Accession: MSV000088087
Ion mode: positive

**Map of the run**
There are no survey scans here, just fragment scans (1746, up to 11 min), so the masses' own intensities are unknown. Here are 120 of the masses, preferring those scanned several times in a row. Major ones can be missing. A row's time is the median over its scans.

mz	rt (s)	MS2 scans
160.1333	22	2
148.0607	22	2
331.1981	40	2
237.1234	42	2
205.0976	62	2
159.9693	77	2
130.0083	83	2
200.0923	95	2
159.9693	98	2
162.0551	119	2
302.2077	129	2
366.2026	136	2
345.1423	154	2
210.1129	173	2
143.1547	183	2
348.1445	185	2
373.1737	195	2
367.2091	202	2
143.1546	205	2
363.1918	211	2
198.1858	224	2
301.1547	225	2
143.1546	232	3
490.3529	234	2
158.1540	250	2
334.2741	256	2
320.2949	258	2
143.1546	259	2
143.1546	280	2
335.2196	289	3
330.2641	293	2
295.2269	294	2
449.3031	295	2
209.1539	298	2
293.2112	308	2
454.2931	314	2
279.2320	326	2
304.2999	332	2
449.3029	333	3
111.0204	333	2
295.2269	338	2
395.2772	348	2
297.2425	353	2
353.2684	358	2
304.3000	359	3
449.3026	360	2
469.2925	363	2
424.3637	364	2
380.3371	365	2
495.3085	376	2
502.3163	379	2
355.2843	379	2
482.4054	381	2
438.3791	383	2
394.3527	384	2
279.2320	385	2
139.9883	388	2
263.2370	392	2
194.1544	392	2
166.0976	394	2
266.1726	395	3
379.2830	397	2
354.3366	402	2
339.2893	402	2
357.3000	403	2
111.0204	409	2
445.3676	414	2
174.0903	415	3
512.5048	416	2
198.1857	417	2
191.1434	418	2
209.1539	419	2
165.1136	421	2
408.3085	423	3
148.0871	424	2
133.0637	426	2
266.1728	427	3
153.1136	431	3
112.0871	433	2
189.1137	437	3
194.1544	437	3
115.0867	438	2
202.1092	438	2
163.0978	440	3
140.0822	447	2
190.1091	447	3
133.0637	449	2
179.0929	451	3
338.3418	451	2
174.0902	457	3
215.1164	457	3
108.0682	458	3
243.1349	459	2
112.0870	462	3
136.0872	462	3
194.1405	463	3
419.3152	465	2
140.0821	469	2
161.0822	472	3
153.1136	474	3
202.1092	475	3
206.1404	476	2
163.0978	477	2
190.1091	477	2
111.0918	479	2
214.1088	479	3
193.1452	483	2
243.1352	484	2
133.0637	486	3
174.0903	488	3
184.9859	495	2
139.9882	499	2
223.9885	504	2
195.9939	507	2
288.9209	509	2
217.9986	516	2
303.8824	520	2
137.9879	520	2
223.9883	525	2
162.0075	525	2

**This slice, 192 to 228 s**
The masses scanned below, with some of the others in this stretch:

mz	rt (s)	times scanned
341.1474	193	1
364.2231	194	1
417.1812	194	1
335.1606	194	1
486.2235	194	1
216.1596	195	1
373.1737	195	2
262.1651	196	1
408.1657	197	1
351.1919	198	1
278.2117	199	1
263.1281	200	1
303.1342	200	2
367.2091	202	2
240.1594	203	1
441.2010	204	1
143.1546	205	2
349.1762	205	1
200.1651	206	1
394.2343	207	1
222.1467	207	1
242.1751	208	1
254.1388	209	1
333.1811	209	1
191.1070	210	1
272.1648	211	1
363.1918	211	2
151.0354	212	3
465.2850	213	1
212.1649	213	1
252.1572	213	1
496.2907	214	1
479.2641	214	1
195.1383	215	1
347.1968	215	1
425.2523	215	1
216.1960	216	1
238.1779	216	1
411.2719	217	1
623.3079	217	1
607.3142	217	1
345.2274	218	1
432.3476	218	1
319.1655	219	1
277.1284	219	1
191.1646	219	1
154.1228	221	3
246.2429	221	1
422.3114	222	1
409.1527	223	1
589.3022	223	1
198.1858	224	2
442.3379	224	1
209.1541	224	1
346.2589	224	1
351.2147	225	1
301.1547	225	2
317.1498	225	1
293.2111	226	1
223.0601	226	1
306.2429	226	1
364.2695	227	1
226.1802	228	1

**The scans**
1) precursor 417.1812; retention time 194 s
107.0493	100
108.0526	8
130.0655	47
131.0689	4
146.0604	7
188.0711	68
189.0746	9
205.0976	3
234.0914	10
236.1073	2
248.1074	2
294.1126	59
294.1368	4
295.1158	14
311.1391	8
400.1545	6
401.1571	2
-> C25H25N2O4+; most likely C25H24N2O4 as [M+H]+. No structure assigned. Estimated probability 0.99.
Annotated peaks:
- m/z 107.0493 C7H7O+
- m/z 130.0655 C9H8N+
- m/z 146.0604 C9H8NO+
- m/z 188.0711 C11H10NO2+
- m/z 234.0914 C16H12NO+ loss of C9H13NO3
- m/z 294.1126 C18H16NO3+ loss of C7H9NO
- m/z 311.1391 C18H19N2O3+ loss of C7H6O
- m/z 400.1545 C25H22NO4+ loss of NH3

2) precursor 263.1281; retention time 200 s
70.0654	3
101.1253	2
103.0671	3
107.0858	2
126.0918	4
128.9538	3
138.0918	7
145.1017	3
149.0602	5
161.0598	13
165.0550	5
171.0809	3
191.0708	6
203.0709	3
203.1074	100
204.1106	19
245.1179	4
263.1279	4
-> The ion is C15H19O4+. Estimated probability 1.00.
Annotated peaks:
- m/z 149.0602 C9H9O2+ loss of C6H10O2
- m/z 161.0598 C10H9O2+ loss of C5H10O2
- m/z 165.0550 C9H9O3+ loss of C6H10O
- m/z 191.0708 C11H11O3+ loss of C4H8O
- m/z 203.1074 C13H15O2+ loss of C2H4O2
- m/z 245.1179 C15H17O3+ loss of H2O
- m/z 263.1279 C15H19O4+ (precursor)

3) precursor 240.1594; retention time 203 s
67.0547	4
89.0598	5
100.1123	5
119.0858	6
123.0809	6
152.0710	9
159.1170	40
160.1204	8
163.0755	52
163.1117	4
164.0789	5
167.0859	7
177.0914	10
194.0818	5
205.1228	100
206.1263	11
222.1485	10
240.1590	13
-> The ion is C13H22NO3+. Estimated probability 1.00.
Annotated peaks:
- m/z 119.0858 C9H11+ loss of C4H11NO3
- m/z 123.0809 C8H11O+ loss of C5H11NO2
- m/z 152.0710 C8H10NO2+ loss of C5H12O
- m/z 159.1170 C12H15+
- m/z 163.0755 C10H11O2+
- m/z 177.0914 C11H13O2+
- m/z 205.1228 C13H17O2+ loss of H2O + NH3
- m/z 222.1485 C13H20NO2+ loss of H2O
- m/z 240.1590 C13H22NO3+ (precursor)

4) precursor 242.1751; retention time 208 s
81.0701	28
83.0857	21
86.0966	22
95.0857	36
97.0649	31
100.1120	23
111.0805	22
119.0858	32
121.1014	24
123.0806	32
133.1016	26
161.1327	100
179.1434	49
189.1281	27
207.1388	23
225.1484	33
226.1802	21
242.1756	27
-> The ion is C13H24NO3+. Estimated probability 0.99.
Annotated peaks:
- m/z 81.0701 C6H9+ loss of C7H15NO3
- m/z 83.0857 C6H11+ loss of C7H13NO3
- m/z 95.0857 C7H11+ loss of C6H13NO3
- m/z 97.0649 C6H9O+ loss of C7H15NO2
- m/z 111.0805 C7H11O+ loss of C6H13NO2
- m/z 119.0858 C9H11+
- m/z 121.1014 C9H13+ loss of C4H11NO3
- m/z 123.0806 C8H11O+ loss of C5H13NO2
- m/z 133.1016 C10H13+
- m/z 161.1327 C12H17+
- m/z 179.1434 C12H19O+ loss of CH5NO2
- m/z 189.1281 C13H17O+ loss of 2 H2O + NH3
- m/z 207.1388 C13H19O2+ loss of H2O + NH3
- m/z 225.1484 C13H21O3+ loss of NH3
- m/z 242.1756 C13H24NO3+ (precursor)

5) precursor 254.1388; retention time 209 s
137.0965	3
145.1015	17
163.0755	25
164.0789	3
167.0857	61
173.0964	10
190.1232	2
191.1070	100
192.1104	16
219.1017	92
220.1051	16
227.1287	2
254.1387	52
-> The ion is C13H20NO4+. Estimated probability 1.00.
Annotated peaks:
- m/z 145.1015 C11H13+ loss of C2H7NO4
- m/z 163.0755 C10H11O2+ loss of C3H9NO2
- m/z 173.0964 C12H13O+
- m/z 191.1070 C12H15O2+ loss of CH5NO2
- m/z 219.1017 C13H15O3+ loss of H2O + NH3
- m/z 254.1387 C13H20NO4+ (precursor)

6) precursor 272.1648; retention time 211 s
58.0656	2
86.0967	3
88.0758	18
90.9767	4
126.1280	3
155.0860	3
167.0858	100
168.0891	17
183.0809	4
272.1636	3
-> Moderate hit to Diphenhydramine-N-oxide, C[N+](C)([O-])CCOC(c1ccccc1)c1ccccc1; C17H21NO2 as [M+H]+. The formula is firmer than the structure.
Annotated peaks:
- m/z 58.0656 C3H8N+
- m/z 88.0758 C4H10NO+ loss of C13H12O
- m/z 155.0860 C12H11+ loss of C5H11NO2
- m/z 167.0858 C13H11+ loss of C4H11NO2
- m/z 272.1636 C17H22NO2+ (precursor)

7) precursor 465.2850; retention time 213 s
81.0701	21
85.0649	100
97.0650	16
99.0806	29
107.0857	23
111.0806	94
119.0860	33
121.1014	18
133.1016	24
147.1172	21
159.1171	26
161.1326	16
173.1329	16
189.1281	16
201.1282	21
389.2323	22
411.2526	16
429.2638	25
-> The ion is C26H41O7+. Estimated probability 0.99.
Annotated peaks:
- m/z 81.0701 C6H9+
- m/z 85.0649 C5H9O+
- m/z 97.0650 C6H9O+
- m/z 99.0806 C6H11O+
- m/z 107.0857 C8H11+
- m/z 111.0806 C7H11O+
- m/z 119.0860 C9H11+
- m/z 121.1014 C9H13+
- m/z 133.1016 C10H13+
- m/z 147.1172 C11H15+
- m/z 159.1171 C12H15+
- m/z 161.1326 C12H17+
- m/z 173.1329 C13H17+
- m/z 189.1281 C13H17O+
- m/z 201.1282 C14H17O+
- m/z 389.2323 C23H33O5+ loss of C3H8O2
- m/z 411.2526 C26H35O4+ loss of 3 H2O
- m/z 429.2638 C26H37O5+ loss of 2 H2O

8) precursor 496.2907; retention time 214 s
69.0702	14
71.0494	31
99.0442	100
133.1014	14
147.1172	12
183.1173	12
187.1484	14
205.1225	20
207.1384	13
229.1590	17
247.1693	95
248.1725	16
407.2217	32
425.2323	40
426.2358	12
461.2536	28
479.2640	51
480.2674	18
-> C26H42NO8+; most likely C26H38O8 as [M+NH4]+. No structure assigned. Estimated probability 0.98.
Annotated peaks:
- m/z 69.0702 C5H9+
- m/z 71.0494 C4H7O+
- m/z 99.0442 C5H7O2+
- m/z 133.1014 C10H13+
- m/z 147.1172 C11H15+
- m/z 183.1173 C14H15+
- m/z 187.1484 C14H19+
- m/z 205.1225 C13H17O2+
- m/z 207.1384 C13H19O2+
- m/z 229.1590 C16H21O+
- m/z 247.1693 C16H23O2+
- m/z 407.2217 C26H31O4+
- m/z 425.2323 C26H33O5+
- m/z 461.2536 C26H37O7+ loss of H2O + NH3
- m/z 479.2640 C26H39O8+ loss of NH3

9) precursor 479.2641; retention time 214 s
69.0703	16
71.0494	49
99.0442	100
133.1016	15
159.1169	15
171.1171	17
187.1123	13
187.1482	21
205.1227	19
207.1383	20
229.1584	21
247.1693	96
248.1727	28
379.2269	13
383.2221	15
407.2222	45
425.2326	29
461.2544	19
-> Elutes with scan 8, and the two masses fit one molecule, C26H38O8, as [M+NH4]+ there and [M+H]+ here. The ion is then C26H39O8+.
Annotated peaks:
- m/z 69.0703 C5H9+
- m/z 71.0494 C4H7O+
- m/z 99.0442 C5H7O2+
- m/z 133.1016 C10H13+
- m/z 159.1169 C12H15+
- m/z 171.1171 C13H15+
- m/z 187.1123 C13H15O+
- m/z 187.1482 C14H19+
- m/z 205.1227 C13H17O2+
- m/z 207.1383 C13H19O2+
- m/z 229.1584 C16H21O+
- m/z 247.1693 C16H23O2+
- m/z 379.2269 C25H31O3+
- m/z 383.2221 C24H31O4+
- m/z 407.2222 C26H31O4+
- m/z 425.2326 C26H33O5+ loss of 3 H2O
- m/z 461.2544 C26H37O7+ loss of H2O

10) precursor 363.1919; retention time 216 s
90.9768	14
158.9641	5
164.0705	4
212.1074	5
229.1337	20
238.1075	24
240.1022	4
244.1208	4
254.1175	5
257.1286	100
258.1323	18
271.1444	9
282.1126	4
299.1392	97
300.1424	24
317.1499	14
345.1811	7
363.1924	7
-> C19H27N2O5+; most likely C19H26N2O5 as [M+H]+. No structure assigned. A better scan would help confirm this. Estimated probability 0.79.
Annotated peaks:
- m/z 164.0705 C9H10NO2+ loss of C10H17NO3
- m/z 212.1074 C14H14NO+ loss of C5H13NO4
- m/z 229.1337 C14H17N2O+ loss of C5H10O4
- m/z 238.1075 C12H16NO4+ loss of C7H11NO
- m/z 254.1175 C16H16NO2+
- m/z 257.1286 C15H17N2O2+ loss of C4H10O3
- m/z 271.1444 C16H19N2O2+ loss of C3H8O3
- m/z 282.1126 C17H16NO3+
- m/z 299.1392 C17H19N2O3+
- m/z 317.1499 C17H21N2O4+ loss of C2H6O
- m/z 345.1811 C19H25N2O4+ loss of H2O
- m/z 363.1924 C19H27N2O5+ (precursor)

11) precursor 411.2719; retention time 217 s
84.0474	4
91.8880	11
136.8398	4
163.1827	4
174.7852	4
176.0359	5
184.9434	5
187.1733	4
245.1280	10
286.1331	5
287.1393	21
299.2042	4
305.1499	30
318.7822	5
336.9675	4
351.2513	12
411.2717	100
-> The ion is C21H40NaO6+. A better scan would help confirm this.

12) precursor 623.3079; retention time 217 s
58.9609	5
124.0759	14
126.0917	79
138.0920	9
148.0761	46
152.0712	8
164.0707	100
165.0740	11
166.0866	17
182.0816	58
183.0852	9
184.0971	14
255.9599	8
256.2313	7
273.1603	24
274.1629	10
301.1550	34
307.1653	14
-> Ion formula probably C33H43N4O8+. Another ion of the same compound would help confirm this. Estimated probability 0.63.
Annotated peaks:
- m/z 124.0759 C7H10NO+
- m/z 126.0917 C7H12NO+
- m/z 138.0920 C8H12NO+
- m/z 148.0761 C9H10NO+
- m/z 152.0712 C8H10NO2+
- m/z 164.0707 C9H10NO2+
- m/z 166.0866 C9H12NO2+
- m/z 182.0816 C9H12NO3+
- m/z 184.0971 C9H14NO3+
- m/z 273.1603 C16H21N2O2+
- m/z 301.1550 C17H21N2O3+
- m/z 307.1653 C16H23N2O4+

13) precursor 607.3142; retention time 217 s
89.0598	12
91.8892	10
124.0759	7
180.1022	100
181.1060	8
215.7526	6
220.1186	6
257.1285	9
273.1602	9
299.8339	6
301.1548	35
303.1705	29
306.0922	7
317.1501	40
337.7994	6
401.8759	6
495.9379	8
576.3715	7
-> C33H43N4O7+; most likely C33H42N4O7 as [M+H]+. No structure assigned. A better scan would help confirm this. Estimated probability 0.78.
Annotated peaks:
- m/z 124.0759 C7H10NO+
- m/z 180.1022 C10H14NO2+
- m/z 220.1186 C9H18NO5+
- m/z 257.1285 C15H17N2O2+
- m/z 273.1602 C16H21N2O2+
- m/z 301.1548 C17H21N2O3+
- m/z 303.1705 C17H23N2O3+
- m/z 306.0922 C22H12NO+
- m/z 317.1501 C17H21N2O4+

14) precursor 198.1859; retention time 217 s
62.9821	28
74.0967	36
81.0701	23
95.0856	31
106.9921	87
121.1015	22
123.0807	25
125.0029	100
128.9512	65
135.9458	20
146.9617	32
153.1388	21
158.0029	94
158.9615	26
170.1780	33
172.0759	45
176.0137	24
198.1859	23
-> The ion is C12H24NO+. A better scan would help confirm this. Some main peaks are unassigned, so the spectrum may be mixed.

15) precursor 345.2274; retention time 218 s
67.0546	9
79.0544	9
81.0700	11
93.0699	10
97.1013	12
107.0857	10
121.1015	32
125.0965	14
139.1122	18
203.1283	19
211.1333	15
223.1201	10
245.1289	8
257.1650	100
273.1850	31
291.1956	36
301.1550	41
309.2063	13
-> C18H33O6+; most likely C18H32O6 as [M+H]+. No structure assigned. A better scan would help confirm this. Estimated probability 0.91.
Annotated peaks:
- m/z 67.0546 C5H7+
- m/z 79.0544 C6H7+
- m/z 81.0700 C6H9+
- m/z 93.0699 C7H9+
- m/z 97.1013 C7H13+
- m/z 107.0857 C8H11+
- m/z 121.1015 C9H13+
- m/z 125.0965 C8H13O+
- m/z 139.1122 C9H15O+
- m/z 203.1283 C10H19O4+ loss of C8H14O2
- m/z 211.1333 C12H19O3+ loss of C6H14O3
- m/z 273.1850 C18H25O2+
- m/z 291.1956 C18H27O3+ loss of 3 H2O
- m/z 309.2063 C18H29O4+ loss of 2 H2O
Possible structures for C18H32O6 [M+H]+ (probability):
- delta14-9-PhytoF, CCC(O)C=CC(O)C1CC(O)C(CCCCCCCC(=O)O)O1: 12%
- FA 18:2+4O, CCC(O)C1CC(O)C(C=CC(O)CCCCCCCC(=O)O)O1: 7%
- delta10-13-PhytoF, CCC1OC(C(O)C=CC(O)CCCCCCCC(=O)O)CC1O: 5%
- delta14-10-PhytoF, CCC(O)C=CC1OC(C(O)CCCCCCCC(=O)O)CC1O: 3%
- none of these: 73%

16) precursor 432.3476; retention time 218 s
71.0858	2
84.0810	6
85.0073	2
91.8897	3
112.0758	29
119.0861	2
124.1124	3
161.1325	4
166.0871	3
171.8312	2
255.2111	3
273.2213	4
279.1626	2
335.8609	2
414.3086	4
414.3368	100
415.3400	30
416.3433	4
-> Tentatively CC1CNC2C(C)C3C(CC4C5CCC6CC(O)CCC6(C)C5CCC43C)OC2(O)C1 or a related isomer (C27H45NO3, [M+H]+). Estimated probability 0.51. Class: Steroids and steroid derivatives.
Annotated peaks:
- m/z 84.0810 C5H10N+
- m/z 112.0758 C6H10NO+
- m/z 161.1325 C12H17+
- m/z 414.3368 C27H44NO2+ loss of H2O
Possible structures for C27H45NO3 [M+H]+ (probability):
- CC1CNC2C(C)C3C(CC4C5CCC6CC(O)CCC6(C)C5CCC43C)OC2(O)C1: 35%
- CC1CNC2(CC1O)OC1CC3C4CCC5CC(O)CCC5(C)C4CCC3(C)C1C2C: 6%
- Peimine, CC1CCC2N(C1)CC1C3CC4C(CC(O)C5CC(O)CCC54C)C3CCC1C2(C)O: 3%
- none of these: 56%

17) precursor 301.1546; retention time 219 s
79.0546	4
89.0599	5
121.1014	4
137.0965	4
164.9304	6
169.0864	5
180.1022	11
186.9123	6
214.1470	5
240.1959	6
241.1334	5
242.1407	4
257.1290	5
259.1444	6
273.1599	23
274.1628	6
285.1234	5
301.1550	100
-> Ion formula probably C17H21N2O3+. Estimated probability 0.80.
Annotated peaks:
- m/z 79.0546 C6H7+
- m/z 121.1014 C9H13+ loss of C8H8N2O3
- m/z 137.0965 C9H13O+ loss of C8H8N2O2
- m/z 169.0864 C9H13O3+ loss of C8H8N2
- m/z 180.1022 C10H14NO2+ loss of C7H7NO
- m/z 214.1470 C14H18N2+•
- m/z 241.1334 C15H17N2O+ loss of C2H4O2
- m/z 257.1290 C15H17N2O2+ loss of C2H4O
- m/z 259.1444 C15H19N2O2+ loss of C2H2O
- m/z 273.1599 C16H21N2O2+ loss of CO
- m/z 285.1234 C16H17N2O3+ loss of CH4
- m/z 301.1550 C17H21N2O3+ (precursor)

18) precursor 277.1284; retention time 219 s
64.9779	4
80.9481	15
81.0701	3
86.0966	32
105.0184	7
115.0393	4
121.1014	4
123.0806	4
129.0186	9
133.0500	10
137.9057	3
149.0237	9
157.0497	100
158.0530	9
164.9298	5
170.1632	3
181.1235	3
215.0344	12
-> By mass alone: 157.0497 C7H9O4+, 133.0500 C5H9O4+, 129.0186 C5H5O4+, 105.0184 C3H5O4+, 86.0966 C5H12N+.

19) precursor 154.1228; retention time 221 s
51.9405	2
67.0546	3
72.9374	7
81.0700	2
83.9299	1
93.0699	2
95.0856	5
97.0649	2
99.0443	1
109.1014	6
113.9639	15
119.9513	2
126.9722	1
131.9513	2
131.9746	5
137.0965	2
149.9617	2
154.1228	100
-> Ion formula probably C9H16NO+.

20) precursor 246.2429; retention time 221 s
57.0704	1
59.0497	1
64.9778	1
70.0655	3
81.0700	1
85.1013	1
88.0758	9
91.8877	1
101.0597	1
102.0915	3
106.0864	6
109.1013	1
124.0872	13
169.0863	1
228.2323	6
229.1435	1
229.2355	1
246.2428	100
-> The ion is C14H32NO2+. Estimated probability 1.00.
Annotated peaks:
- m/z 57.0704 C4H9+ loss of C10H23NO2
- m/z 59.0497 C3H7O+ loss of C11H25NO
- m/z 81.0700 C6H9+
- m/z 85.1013 C6H13+ loss of C8H19NO2
- m/z 101.0597 C5H9O2+
- m/z 109.1013 C8H13+
- m/z 228.2323 C14H30NO+ loss of H2O
- m/z 246.2428 C14H32NO2+ (precursor)

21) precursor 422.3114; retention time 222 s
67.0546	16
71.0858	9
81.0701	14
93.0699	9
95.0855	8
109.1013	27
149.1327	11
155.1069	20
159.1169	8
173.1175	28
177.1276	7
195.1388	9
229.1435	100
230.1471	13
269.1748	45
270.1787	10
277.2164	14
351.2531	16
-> Likely the lipid MG 18:1;O3 (C21H40O7, [M+NH4]+). Estimated probability 0.72.
Annotated peaks:
- m/z 67.0546 C5H7+
- m/z 71.0858 C5H11+
- m/z 81.0701 C6H9+
- m/z 93.0699 C7H9+
- m/z 95.0855 C7H11+
- m/z 109.1013 C8H13+
- m/z 149.1327 C11H17+
- m/z 155.1069 C9H15O2+
- m/z 159.1169 C12H15+
- m/z 173.1175 C9H17O3+
- m/z 177.1276 C12H17O+
- m/z 195.1388 C12H19O2+
- m/z 229.1435 C12H21O4+
- m/z 277.2164 C18H29O2+
- m/z 351.2531 C21H35O4+

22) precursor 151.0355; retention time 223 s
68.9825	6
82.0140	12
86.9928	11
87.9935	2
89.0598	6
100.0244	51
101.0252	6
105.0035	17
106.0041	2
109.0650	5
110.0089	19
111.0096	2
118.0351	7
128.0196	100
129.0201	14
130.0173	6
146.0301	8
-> Reads as magnesium adduct ion (MgC5H7N2O2+). Estimated probability 0.79.

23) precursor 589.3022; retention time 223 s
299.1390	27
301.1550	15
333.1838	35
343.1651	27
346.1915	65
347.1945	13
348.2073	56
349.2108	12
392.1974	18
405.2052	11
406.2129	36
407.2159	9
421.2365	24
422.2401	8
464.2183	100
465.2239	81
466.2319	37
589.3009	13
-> C33H41N4O6+; most likely C33H40N4O6 as [M+H]+. No structure assigned. Estimated probability 0.75. Class: Tetrapyrroles and derivatives.
Annotated peaks:
- m/z 299.1390 C17H19N2O3+
- m/z 301.1550 C17H21N2O3+
- m/z 333.1838 C21H23N3O+•
- m/z 343.1651 C19H23N2O4+
- m/z 346.1915 C22H24N3O+
- m/z 348.2073 C22H26N3O+
- m/z 392.1974 C23H26N3O3+ loss of C10H15NO3
- m/z 405.2052 C24H27N3O3+•
- m/z 406.2129 C24H28N3O3+ loss of C9H13NO3
- m/z 421.2365 C25H31N3O3+•
- m/z 464.2183 C26H30N3O5+ loss of C7H11NO
- m/z 589.3009 C33H41N4O6+ (precursor)
Possible structures for C33H40N4O6 [M+H]+ (probability):
- CC=C1C(=CC2=NC(=Cc3[nH]c(CC4NC(=O)C(CC)=C4C)c(C)c3CCC(=O)O)C(CCC(=O)O)=C2C)NC(=O)C1C (in silico): 10%
- none of these: 90%

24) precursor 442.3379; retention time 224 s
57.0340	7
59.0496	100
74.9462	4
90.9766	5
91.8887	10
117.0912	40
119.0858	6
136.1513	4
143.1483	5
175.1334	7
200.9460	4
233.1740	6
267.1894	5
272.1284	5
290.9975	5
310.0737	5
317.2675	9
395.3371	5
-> By mass alone: 119.0858 C9H11+, 117.0912 C6H13O2+, 59.0496 C3H7O+, 57.0340 C3H5O+.

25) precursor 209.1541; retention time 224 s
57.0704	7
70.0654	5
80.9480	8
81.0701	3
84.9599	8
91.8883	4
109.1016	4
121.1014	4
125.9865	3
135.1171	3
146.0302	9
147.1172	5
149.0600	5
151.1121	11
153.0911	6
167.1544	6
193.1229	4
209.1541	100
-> Neutral losses: C4H8 to 153.0911. By mass alone: 167.1544 C10H19N2+, 151.1121 C10H15O+, 147.1172 C11H15+, 135.1171 C10H15+, 121.1014 C9H13+, 109.1016 C8H13+, 81.0701 C6H9+, 57.0704 C4H9+.

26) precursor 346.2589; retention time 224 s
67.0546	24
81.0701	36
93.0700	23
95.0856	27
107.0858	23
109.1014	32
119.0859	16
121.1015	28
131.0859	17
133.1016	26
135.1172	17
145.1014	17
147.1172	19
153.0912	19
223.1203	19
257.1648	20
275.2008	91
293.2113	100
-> Tentatively the lipid FA 18:2;O3 (C18H32O5, [M+NH4]+). Estimated probability 0.69.
Annotated peaks:
- m/z 67.0546 C5H7+
- m/z 81.0701 C6H9+
- m/z 93.0700 C7H9+
- m/z 95.0856 C7H11+
- m/z 107.0858 C8H11+
- m/z 109.1014 C8H13+
- m/z 119.0859 C9H11+
- m/z 121.1015 C9H13+
- m/z 131.0859 C10H11+
- m/z 133.1016 C10H13+
- m/z 135.1172 C10H15+
- m/z 145.1014 C11H13+
- m/z 147.1172 C11H15+
- m/z 153.0912 C9H13O2+
- m/z 275.2008 C18H27O2+
- m/z 293.2113 C18H29O3+ loss of 2 H2O + NH3

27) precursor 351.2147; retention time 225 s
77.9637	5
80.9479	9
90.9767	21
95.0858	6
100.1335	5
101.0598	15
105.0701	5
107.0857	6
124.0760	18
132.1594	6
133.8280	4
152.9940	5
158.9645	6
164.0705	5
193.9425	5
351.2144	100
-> Elutes with scan 26, and together they fit one molecule, C18H32O5, as [M+NH4]+ there and [M+Na]+ here. That would make the ion C18H32NaO5+.

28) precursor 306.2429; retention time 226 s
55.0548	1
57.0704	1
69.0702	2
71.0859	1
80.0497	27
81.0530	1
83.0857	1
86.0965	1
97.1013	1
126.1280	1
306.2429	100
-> The ion is C19H32NO2+. Estimated probability 1.00.
Annotated peaks:
- m/z 69.0702 C5H9+
- m/z 80.0497 C5H6N+
- m/z 83.0857 C6H11+
- m/z 306.2429 C19H32NO2+ (precursor)

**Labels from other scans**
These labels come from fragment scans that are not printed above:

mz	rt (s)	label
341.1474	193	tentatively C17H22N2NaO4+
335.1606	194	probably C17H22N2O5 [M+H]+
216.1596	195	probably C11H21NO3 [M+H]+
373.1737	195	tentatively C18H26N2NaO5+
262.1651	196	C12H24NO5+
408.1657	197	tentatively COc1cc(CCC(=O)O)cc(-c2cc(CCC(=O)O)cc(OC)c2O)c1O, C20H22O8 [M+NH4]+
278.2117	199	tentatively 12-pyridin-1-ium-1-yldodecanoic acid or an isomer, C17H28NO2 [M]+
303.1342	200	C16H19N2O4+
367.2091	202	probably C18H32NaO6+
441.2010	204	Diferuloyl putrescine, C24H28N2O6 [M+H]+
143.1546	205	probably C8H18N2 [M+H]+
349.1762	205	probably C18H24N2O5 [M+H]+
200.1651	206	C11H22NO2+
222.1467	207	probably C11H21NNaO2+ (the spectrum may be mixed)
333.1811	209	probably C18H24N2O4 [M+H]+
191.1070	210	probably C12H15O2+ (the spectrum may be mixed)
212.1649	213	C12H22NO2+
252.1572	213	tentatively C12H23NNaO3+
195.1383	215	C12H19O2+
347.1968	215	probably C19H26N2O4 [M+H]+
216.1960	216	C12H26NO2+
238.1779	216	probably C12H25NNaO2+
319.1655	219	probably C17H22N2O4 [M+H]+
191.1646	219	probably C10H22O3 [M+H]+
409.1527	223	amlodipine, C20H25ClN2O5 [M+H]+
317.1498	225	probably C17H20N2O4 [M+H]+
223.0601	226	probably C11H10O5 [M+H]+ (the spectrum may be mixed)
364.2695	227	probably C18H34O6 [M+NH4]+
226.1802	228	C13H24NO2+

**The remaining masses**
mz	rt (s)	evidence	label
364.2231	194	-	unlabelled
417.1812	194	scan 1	probably C25H24N2O4 [M+H]+
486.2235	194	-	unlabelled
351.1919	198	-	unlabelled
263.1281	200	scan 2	C15H19O4+
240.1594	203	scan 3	C13H22NO3+
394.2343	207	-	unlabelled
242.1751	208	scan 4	C13H24NO3+
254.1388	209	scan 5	C13H20NO4+
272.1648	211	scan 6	tentatively Diphenhydramine-N-oxide or an isomer, C17H21NO2 [M+H]+
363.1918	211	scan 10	probably C19H26N2O5 [M+H]+
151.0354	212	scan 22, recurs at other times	probably a magnesium adduct ion (perhaps background, or a peak's tail)
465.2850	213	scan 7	C26H41O7+
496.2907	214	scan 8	probably C26H38O8 [M+NH4]+
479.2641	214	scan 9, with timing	probably [M+H]+ of the molecule that gives 496.2907 (C26H38O8)
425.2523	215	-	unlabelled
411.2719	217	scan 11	probably C21H40NaO6+
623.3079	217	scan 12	tentatively C33H43N4O8+
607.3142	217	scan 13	probably C33H42N4O7 [M+H]+
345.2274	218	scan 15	probably C18H32O6 [M+H]+
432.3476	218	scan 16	tentatively CC1CNC2C(C)C3C(CC4C5CCC6CC(O)CCC6(C)C5CCC43C)OC2(O)C1 or an isomer, C27H45NO3 [M+H]+
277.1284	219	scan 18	unlabelled
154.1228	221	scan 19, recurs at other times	tentatively C9H16NO+ (perhaps background, or a peak's tail)
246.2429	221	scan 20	C14H32NO2+
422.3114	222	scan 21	likely MG 18:1;O3, C21H40O7 [M+NH4]+
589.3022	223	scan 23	probably C33H40N4O6 [M+H]+
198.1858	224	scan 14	probably C12H24NO+ (the spectrum may be mixed)
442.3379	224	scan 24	unlabelled
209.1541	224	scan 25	unlabelled
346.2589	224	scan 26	tentatively FA 18:2;O3, C18H32O5 [M+NH4]+
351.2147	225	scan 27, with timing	probably [M+Na]+ of the molecule that gives 346.2589 (tentatively FA 18:2;O3)
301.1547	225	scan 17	tentatively C17H21N2O3+
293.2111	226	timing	probably [M+H-2H2O]+ of the molecule that gives 346.2589 (tentatively FA 18:2;O3)
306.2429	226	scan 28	C19H32NO2+

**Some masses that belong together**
- At 214 s, 2 masses probably come from one molecule, C26H38O8: 496.2907 [M+NH4]+ and 479.2641 [M+H]+.
- At 224 s, 3 masses probably come from one molecule, tentatively FA 18:2;O3 (C18H32O5): 346.2589 [M+NH4]+, 351.2147 [M+Na]+ and 293.2111 [M+H-2H2O]+.